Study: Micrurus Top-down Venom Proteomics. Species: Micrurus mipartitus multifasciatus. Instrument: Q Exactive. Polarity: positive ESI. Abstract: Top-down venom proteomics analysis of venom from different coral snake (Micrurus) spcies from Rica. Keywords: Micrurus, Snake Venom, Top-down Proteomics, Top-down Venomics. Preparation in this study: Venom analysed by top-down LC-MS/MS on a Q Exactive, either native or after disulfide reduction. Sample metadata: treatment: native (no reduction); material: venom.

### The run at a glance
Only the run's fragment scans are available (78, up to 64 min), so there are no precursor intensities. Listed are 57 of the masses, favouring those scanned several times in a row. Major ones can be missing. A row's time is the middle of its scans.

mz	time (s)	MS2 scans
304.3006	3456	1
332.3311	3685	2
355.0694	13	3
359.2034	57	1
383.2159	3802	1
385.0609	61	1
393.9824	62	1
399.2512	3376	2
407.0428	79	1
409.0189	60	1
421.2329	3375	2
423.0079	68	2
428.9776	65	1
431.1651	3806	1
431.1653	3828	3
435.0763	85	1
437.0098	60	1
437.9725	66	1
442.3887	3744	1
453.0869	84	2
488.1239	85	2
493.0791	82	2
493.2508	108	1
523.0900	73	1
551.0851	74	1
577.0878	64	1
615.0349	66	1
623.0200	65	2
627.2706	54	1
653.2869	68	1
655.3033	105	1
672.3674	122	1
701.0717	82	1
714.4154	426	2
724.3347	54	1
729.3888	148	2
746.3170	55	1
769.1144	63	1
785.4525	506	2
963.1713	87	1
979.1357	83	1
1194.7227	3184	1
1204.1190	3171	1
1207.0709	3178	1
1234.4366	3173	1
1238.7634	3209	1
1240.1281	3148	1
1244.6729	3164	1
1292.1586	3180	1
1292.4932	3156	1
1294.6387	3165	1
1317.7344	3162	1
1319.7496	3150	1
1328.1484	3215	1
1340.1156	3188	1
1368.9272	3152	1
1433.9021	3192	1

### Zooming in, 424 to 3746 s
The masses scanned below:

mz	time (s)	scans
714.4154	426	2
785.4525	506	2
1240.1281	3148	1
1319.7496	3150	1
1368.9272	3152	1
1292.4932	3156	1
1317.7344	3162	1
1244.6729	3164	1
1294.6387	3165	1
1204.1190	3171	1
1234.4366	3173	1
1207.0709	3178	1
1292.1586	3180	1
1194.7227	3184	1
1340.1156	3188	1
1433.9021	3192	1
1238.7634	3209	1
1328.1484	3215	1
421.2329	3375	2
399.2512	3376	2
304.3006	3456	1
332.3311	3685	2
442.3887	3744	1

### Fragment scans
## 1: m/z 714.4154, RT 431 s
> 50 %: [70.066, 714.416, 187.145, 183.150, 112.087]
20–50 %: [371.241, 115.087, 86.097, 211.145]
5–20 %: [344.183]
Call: Fragments with one fitting formula: 115.087 C5H11N2O+, 112.087 C5H10N3+, 86.097 C5H12N+, 70.066 C4H8N+.

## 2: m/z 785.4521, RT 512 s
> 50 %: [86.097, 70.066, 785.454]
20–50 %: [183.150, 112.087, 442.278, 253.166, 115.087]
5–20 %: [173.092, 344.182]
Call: Fragments with one fitting formula: 173.092 C7H13N2O3+, 115.087 C5H11N2O+, 112.087 C5H10N3+, 86.097 C5H12N+, 70.066 C4H8N+.

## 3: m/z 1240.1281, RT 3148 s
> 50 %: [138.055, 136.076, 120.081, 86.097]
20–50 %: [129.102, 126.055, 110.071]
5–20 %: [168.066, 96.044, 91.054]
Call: Fragments with one fitting formula: 168.066 C8H10NO3+, 138.055 C7H8NO2+, 136.076 C8H10NO+, 129.102 C6H13N2O+, 126.055 C6H8NO2+, 120.081 C8H10N+, 110.071 C5H8N3+, 96.044 C5H6NO+, 91.054 C7H7+, 86.097 C5H12N+.

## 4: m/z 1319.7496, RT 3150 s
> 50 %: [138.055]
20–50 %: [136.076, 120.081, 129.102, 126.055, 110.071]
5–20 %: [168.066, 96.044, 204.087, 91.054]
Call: Fragments with one fitting formula: 168.066 C8H10NO3+, 138.055 C7H8NO2+, 136.076 C8H10NO+, 129.102 C6H13N2O+, 126.055 C6H8NO2+, 120.081 C8H10N+, 110.071 C5H8N3+, 96.044 C5H6NO+, 91.054 C7H7+.

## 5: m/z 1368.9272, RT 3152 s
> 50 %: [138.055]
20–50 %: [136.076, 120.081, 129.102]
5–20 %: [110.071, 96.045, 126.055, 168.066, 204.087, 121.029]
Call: Fragments with one fitting formula: 168.066 C8H10NO3+, 138.055 C7H8NO2+, 136.076 C8H10NO+, 129.102 C6H13N2O+, 126.055 C6H8NO2+, 120.081 C8H10N+, 110.071 C5H8N3+, 96.045 C5H6NO+.

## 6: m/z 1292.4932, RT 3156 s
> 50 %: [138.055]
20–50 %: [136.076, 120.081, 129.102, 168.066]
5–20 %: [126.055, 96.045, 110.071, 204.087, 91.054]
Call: Fragments with one fitting formula: 168.066 C8H10NO3+, 138.055 C7H8NO2+, 136.076 C8H10NO+, 129.102 C6H13N2O+, 126.055 C6H8NO2+, 120.081 C8H10N+, 110.071 C5H8N3+, 96.045 C5H6NO+, 91.054 C7H7+.

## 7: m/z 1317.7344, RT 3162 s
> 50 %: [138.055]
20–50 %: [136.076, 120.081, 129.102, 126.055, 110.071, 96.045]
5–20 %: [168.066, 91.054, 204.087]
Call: Fragments with one fitting formula: 168.066 C8H10NO3+, 138.055 C7H8NO2+, 136.076 C8H10NO+, 129.102 C6H13N2O+, 126.055 C6H8NO2+, 120.081 C8H10N+, 110.071 C5H8N3+, 96.045 C5H6NO+, 91.054 C7H7+.

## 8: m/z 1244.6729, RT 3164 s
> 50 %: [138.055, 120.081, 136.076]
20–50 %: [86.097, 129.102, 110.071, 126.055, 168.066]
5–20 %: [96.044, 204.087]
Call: Fragments with one fitting formula: 168.066 C8H10NO3+, 138.055 C7H8NO2+, 136.076 C8H10NO+, 129.102 C6H13N2O+, 126.055 C6H8NO2+, 120.081 C8H10N+, 110.071 C5H8N3+, 96.044 C5H6NO+, 86.097 C5H12N+.

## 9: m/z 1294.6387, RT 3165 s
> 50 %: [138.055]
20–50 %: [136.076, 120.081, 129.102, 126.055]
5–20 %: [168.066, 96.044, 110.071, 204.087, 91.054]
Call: Fragments with one fitting formula: 168.066 C8H10NO3+, 138.055 C7H8NO2+, 136.076 C8H10NO+, 129.102 C6H13N2O+, 126.055 C6H8NO2+, 120.081 C8H10N+, 110.071 C5H8N3+, 96.044 C5H6NO+, 91.054 C7H7+.

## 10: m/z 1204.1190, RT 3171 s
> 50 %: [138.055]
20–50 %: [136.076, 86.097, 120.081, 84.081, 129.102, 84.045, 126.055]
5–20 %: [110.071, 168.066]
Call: Fragments with one fitting formula: 168.066 C8H10NO3+, 138.055 C7H8NO2+, 136.076 C8H10NO+, 129.102 C6H13N2O+, 126.055 C6H8NO2+, 120.081 C8H10N+, 110.071 C5H8N3+, 86.097 C5H12N+, 84.081 C5H10N+, 84.045 C4H6NO+.

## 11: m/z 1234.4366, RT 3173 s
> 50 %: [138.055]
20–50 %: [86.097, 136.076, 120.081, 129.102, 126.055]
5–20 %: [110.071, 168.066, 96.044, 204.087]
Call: Fragments with one fitting formula: 168.066 C8H10NO3+, 138.055 C7H8NO2+, 136.076 C8H10NO+, 129.102 C6H13N2O+, 126.055 C6H8NO2+, 120.081 C8H10N+, 110.071 C5H8N3+, 96.044 C5H6NO+, 86.097 C5H12N+.

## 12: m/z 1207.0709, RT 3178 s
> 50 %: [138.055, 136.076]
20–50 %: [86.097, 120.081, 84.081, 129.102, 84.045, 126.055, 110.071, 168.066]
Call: Fragments with one fitting formula: 168.066 C8H10NO3+, 138.055 C7H8NO2+, 136.076 C8H10NO+, 129.102 C6H13N2O+, 126.055 C6H8NO2+, 120.081 C8H10N+, 110.071 C5H8N3+, 86.097 C5H12N+, 84.081 C5H10N+, 84.045 C4H6NO+.

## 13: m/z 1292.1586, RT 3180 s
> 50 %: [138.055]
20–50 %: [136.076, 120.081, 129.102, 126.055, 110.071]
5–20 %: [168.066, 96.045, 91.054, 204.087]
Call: Fragments with one fitting formula: 168.066 C8H10NO3+, 138.055 C7H8NO2+, 136.076 C8H10NO+, 129.102 C6H13N2O+, 126.055 C6H8NO2+, 120.081 C8H10N+, 110.071 C5H8N3+, 96.045 C5H6NO+, 91.054 C7H7+.

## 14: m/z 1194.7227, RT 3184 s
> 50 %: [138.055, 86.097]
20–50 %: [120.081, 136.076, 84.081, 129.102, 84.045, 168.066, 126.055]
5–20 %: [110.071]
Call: Fragments with one fitting formula: 168.066 C8H10NO3+, 138.055 C7H8NO2+, 136.076 C8H10NO+, 129.102 C6H13N2O+, 126.055 C6H8NO2+, 120.081 C8H10N+, 110.071 C5H8N3+, 86.097 C5H12N+, 84.081 C5H10N+, 84.045 C4H6NO+.

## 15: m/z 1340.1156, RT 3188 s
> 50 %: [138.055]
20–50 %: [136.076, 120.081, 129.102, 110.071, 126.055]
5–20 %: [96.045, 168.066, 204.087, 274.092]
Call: Fragments with one fitting formula: 168.066 C8H10NO3+, 138.055 C7H8NO2+, 136.076 C8H10NO+, 129.102 C6H13N2O+, 126.055 C6H8NO2+, 120.081 C8H10N+, 110.071 C5H8N3+, 96.045 C5H6NO+.

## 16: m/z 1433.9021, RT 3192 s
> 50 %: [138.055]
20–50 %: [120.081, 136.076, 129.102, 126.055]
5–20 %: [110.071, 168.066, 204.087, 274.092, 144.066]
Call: Fragments with one fitting formula: 168.066 C8H10NO3+, 144.066 C6H10NO3+, 138.055 C7H8NO2+, 136.076 C8H10NO+, 129.102 C6H13N2O+, 126.055 C6H8NO2+, 120.081 C8H10N+, 110.071 C5H8N3+.

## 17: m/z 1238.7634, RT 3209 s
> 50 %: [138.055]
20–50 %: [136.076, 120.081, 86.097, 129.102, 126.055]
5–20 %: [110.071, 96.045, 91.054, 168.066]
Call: Fragments with one fitting formula: 168.066 C8H10NO3+, 138.055 C7H8NO2+, 136.076 C8H10NO+, 129.102 C6H13N2O+, 126.055 C6H8NO2+, 120.081 C8H10N+, 110.071 C5H8N3+, 96.045 C5H6NO+, 91.054 C7H7+, 86.097 C5H12N+.

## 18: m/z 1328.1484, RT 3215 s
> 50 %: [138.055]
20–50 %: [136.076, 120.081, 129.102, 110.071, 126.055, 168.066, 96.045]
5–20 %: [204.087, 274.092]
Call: Fragments with one fitting formula: 168.066 C8H10NO3+, 138.055 C7H8NO2+, 136.076 C8H10NO+, 129.102 C6H13N2O+, 126.055 C6H8NO2+, 120.081 C8H10N+, 110.071 C5H8N3+, 96.045 C5H6NO+.

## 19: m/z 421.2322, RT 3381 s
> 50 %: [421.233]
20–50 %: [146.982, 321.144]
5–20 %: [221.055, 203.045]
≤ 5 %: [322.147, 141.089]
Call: Ion C18H39NaO7P+, likely [M+Na]+ of C18H39O7P; structure open. Likely class: Organic phosphoric acids and derivatives.
Fragment ions: 421.233 = C18H39NaO7P+ (precursor); 321.144 = C12H27NaO6P+; 221.055 = C6H15NaO5P+; 203.045 = C6H13NaO4P+; 146.982 = C2H5NaO4P+; 141.089 = C6H14NaO2+
Ranked candidates for C18H39O7P [M+Na]+: Tri(butoxyethyl)phosphate, CCCCOCCOP(=O)(OCCOCCCC)OCCOCCCC (17%); something else (83%)

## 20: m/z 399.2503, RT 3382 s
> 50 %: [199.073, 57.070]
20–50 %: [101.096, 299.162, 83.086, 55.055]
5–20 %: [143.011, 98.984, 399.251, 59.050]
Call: Comes out with scan 19, and the two masses fit one molecule, C18H39O7P, as [M+Na]+ there and [M+H]+ here. C18H39O7P, seen as [M+H]+; assigned to Tri(butoxyethyl)phosphate, CCCCOCCOP(=O)(OCCOCCCC)OCCOCCCC. Likely class: Organic phosphoric acids and derivatives.
Fragment ions: 399.251 = C18H40O7P+ (precursor); 299.162 = C12H28O6P+; 199.073 = C6H16O5P+; 143.011 = C2H8O5P+; 101.096 = C6H13O+; 98.984 = H4O4P+; 83.086 = C6H11+; 59.050 = C3H7O+; 57.070 = C4H9+; 55.055 = C4H7+
Ranked candidates for C18H39O7P [M+H]+: Tri(butoxyethyl)phosphate, CCCCOCCOP(=O)(OCCOCCCC)OCCOCCCC (97%); something else (3%)

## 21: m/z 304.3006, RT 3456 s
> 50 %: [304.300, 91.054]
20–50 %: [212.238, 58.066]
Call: Benzododecinium, CCCCCCCCCCCC[N+](C)(C)Cc1ccccc1 or a close isomer (C21H38N, [M]+). Likely class: Benzene and substituted derivatives.
Fragment ions: 304.300 = C21H38N+ (precursor); 212.238 = C14H30N+; 91.054 = C7H7+; 58.066 = C3H8N+

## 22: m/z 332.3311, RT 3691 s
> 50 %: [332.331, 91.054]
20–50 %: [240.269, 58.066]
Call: Benzyl-dimethyl-tetradecylammonium, CCCCCCCCCCCCCC[N+](C)(C)Cc1ccccc1 or a close isomer (C23H42N, [M]+). Likely class: Benzene and substituted derivatives.
Fragment ions: 332.331 = C23H42N+ (precursor); 240.269 = C16H34N+; 91.054 = C7H7+; 58.066 = C3H8N+

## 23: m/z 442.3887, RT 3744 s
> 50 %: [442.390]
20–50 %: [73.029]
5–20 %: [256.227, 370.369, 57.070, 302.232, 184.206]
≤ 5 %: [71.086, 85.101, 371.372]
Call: Ion formula C26H52NO4+; adduct and structure open.
Fragment ions: 442.390 = C26H52NO4+ (precursor); 370.369 = C23H48NO2+; 302.232 = C16H32NO4+; 256.227 = C15H30NO2+; 184.206 = C12H26N+; 85.101 = C6H13+; 73.029 = C3H5O2+; 71.086 = C5H11+; 57.070 = C4H9+

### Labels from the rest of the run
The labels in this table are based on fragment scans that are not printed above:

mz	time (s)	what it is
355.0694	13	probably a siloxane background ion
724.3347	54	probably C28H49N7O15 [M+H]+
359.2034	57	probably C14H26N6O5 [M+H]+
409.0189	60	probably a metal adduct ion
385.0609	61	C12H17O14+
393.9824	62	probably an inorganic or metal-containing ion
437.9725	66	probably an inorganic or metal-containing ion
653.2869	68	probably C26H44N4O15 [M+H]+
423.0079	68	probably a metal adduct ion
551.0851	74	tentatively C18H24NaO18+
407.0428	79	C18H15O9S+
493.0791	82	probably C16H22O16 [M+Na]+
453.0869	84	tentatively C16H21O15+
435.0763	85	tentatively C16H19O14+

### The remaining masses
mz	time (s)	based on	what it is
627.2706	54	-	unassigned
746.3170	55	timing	probably [M+Na]+ of the molecule that gives 724.3347 (C28H49N7O15)
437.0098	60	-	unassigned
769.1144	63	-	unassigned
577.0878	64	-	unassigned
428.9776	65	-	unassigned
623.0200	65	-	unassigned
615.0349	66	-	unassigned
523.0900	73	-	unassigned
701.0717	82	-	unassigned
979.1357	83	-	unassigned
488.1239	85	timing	probably [M+NH4]+ of the molecule that gives 493.0791 (C16H22O16)
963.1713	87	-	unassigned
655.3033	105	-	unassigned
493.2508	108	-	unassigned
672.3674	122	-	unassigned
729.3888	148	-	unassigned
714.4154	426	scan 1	unassigned
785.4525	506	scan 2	unassigned
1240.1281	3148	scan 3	unassigned
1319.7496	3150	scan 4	unassigned
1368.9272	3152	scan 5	unassigned
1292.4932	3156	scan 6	unassigned
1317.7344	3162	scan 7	unassigned
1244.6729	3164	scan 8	unassigned
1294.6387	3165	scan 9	unassigned
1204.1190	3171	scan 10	unassigned
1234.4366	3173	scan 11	unassigned
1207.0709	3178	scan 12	unassigned
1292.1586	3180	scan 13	unassigned
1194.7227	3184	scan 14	unassigned
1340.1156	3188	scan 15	unassigned
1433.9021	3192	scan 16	unassigned
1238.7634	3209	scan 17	unassigned
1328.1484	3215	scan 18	unassigned
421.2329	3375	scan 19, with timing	probably [M+Na]+ of the molecule that gives 399.2512 (Tri(butoxyethyl)phosphate), usually a lab contaminant
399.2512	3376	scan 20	Tri(butoxyethyl)phosphate, C18H39O7P [M+H]+, usually a lab contaminant
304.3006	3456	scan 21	Benzododecinium or an isomer, C21H38N [M]+, usually a lab contaminant
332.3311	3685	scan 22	Benzyl-dimethyl-tetradecylammonium or an isomer, C23H42N [M]+, usually a lab contaminant
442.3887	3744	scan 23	C26H52NO4+
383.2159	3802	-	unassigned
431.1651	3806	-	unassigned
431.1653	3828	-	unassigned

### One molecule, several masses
- At 54 s, 2 masses probably come from one molecule, C28H49N7O15: 724.3347 [M+H]+ and 746.3170 [M+Na]+.
- At 82 s, 2 masses probably come from one molecule, C16H22O16: 493.0791 [M+Na]+ and 488.1239 [M+NH4]+.
- At 3376 s, 2 masses probably come from one molecule, Tri(butoxyethyl)phosphate (C18H39O7P), usually a lab contaminant: 399.2512 [M+H]+ and 421.2329 [M+Na]+.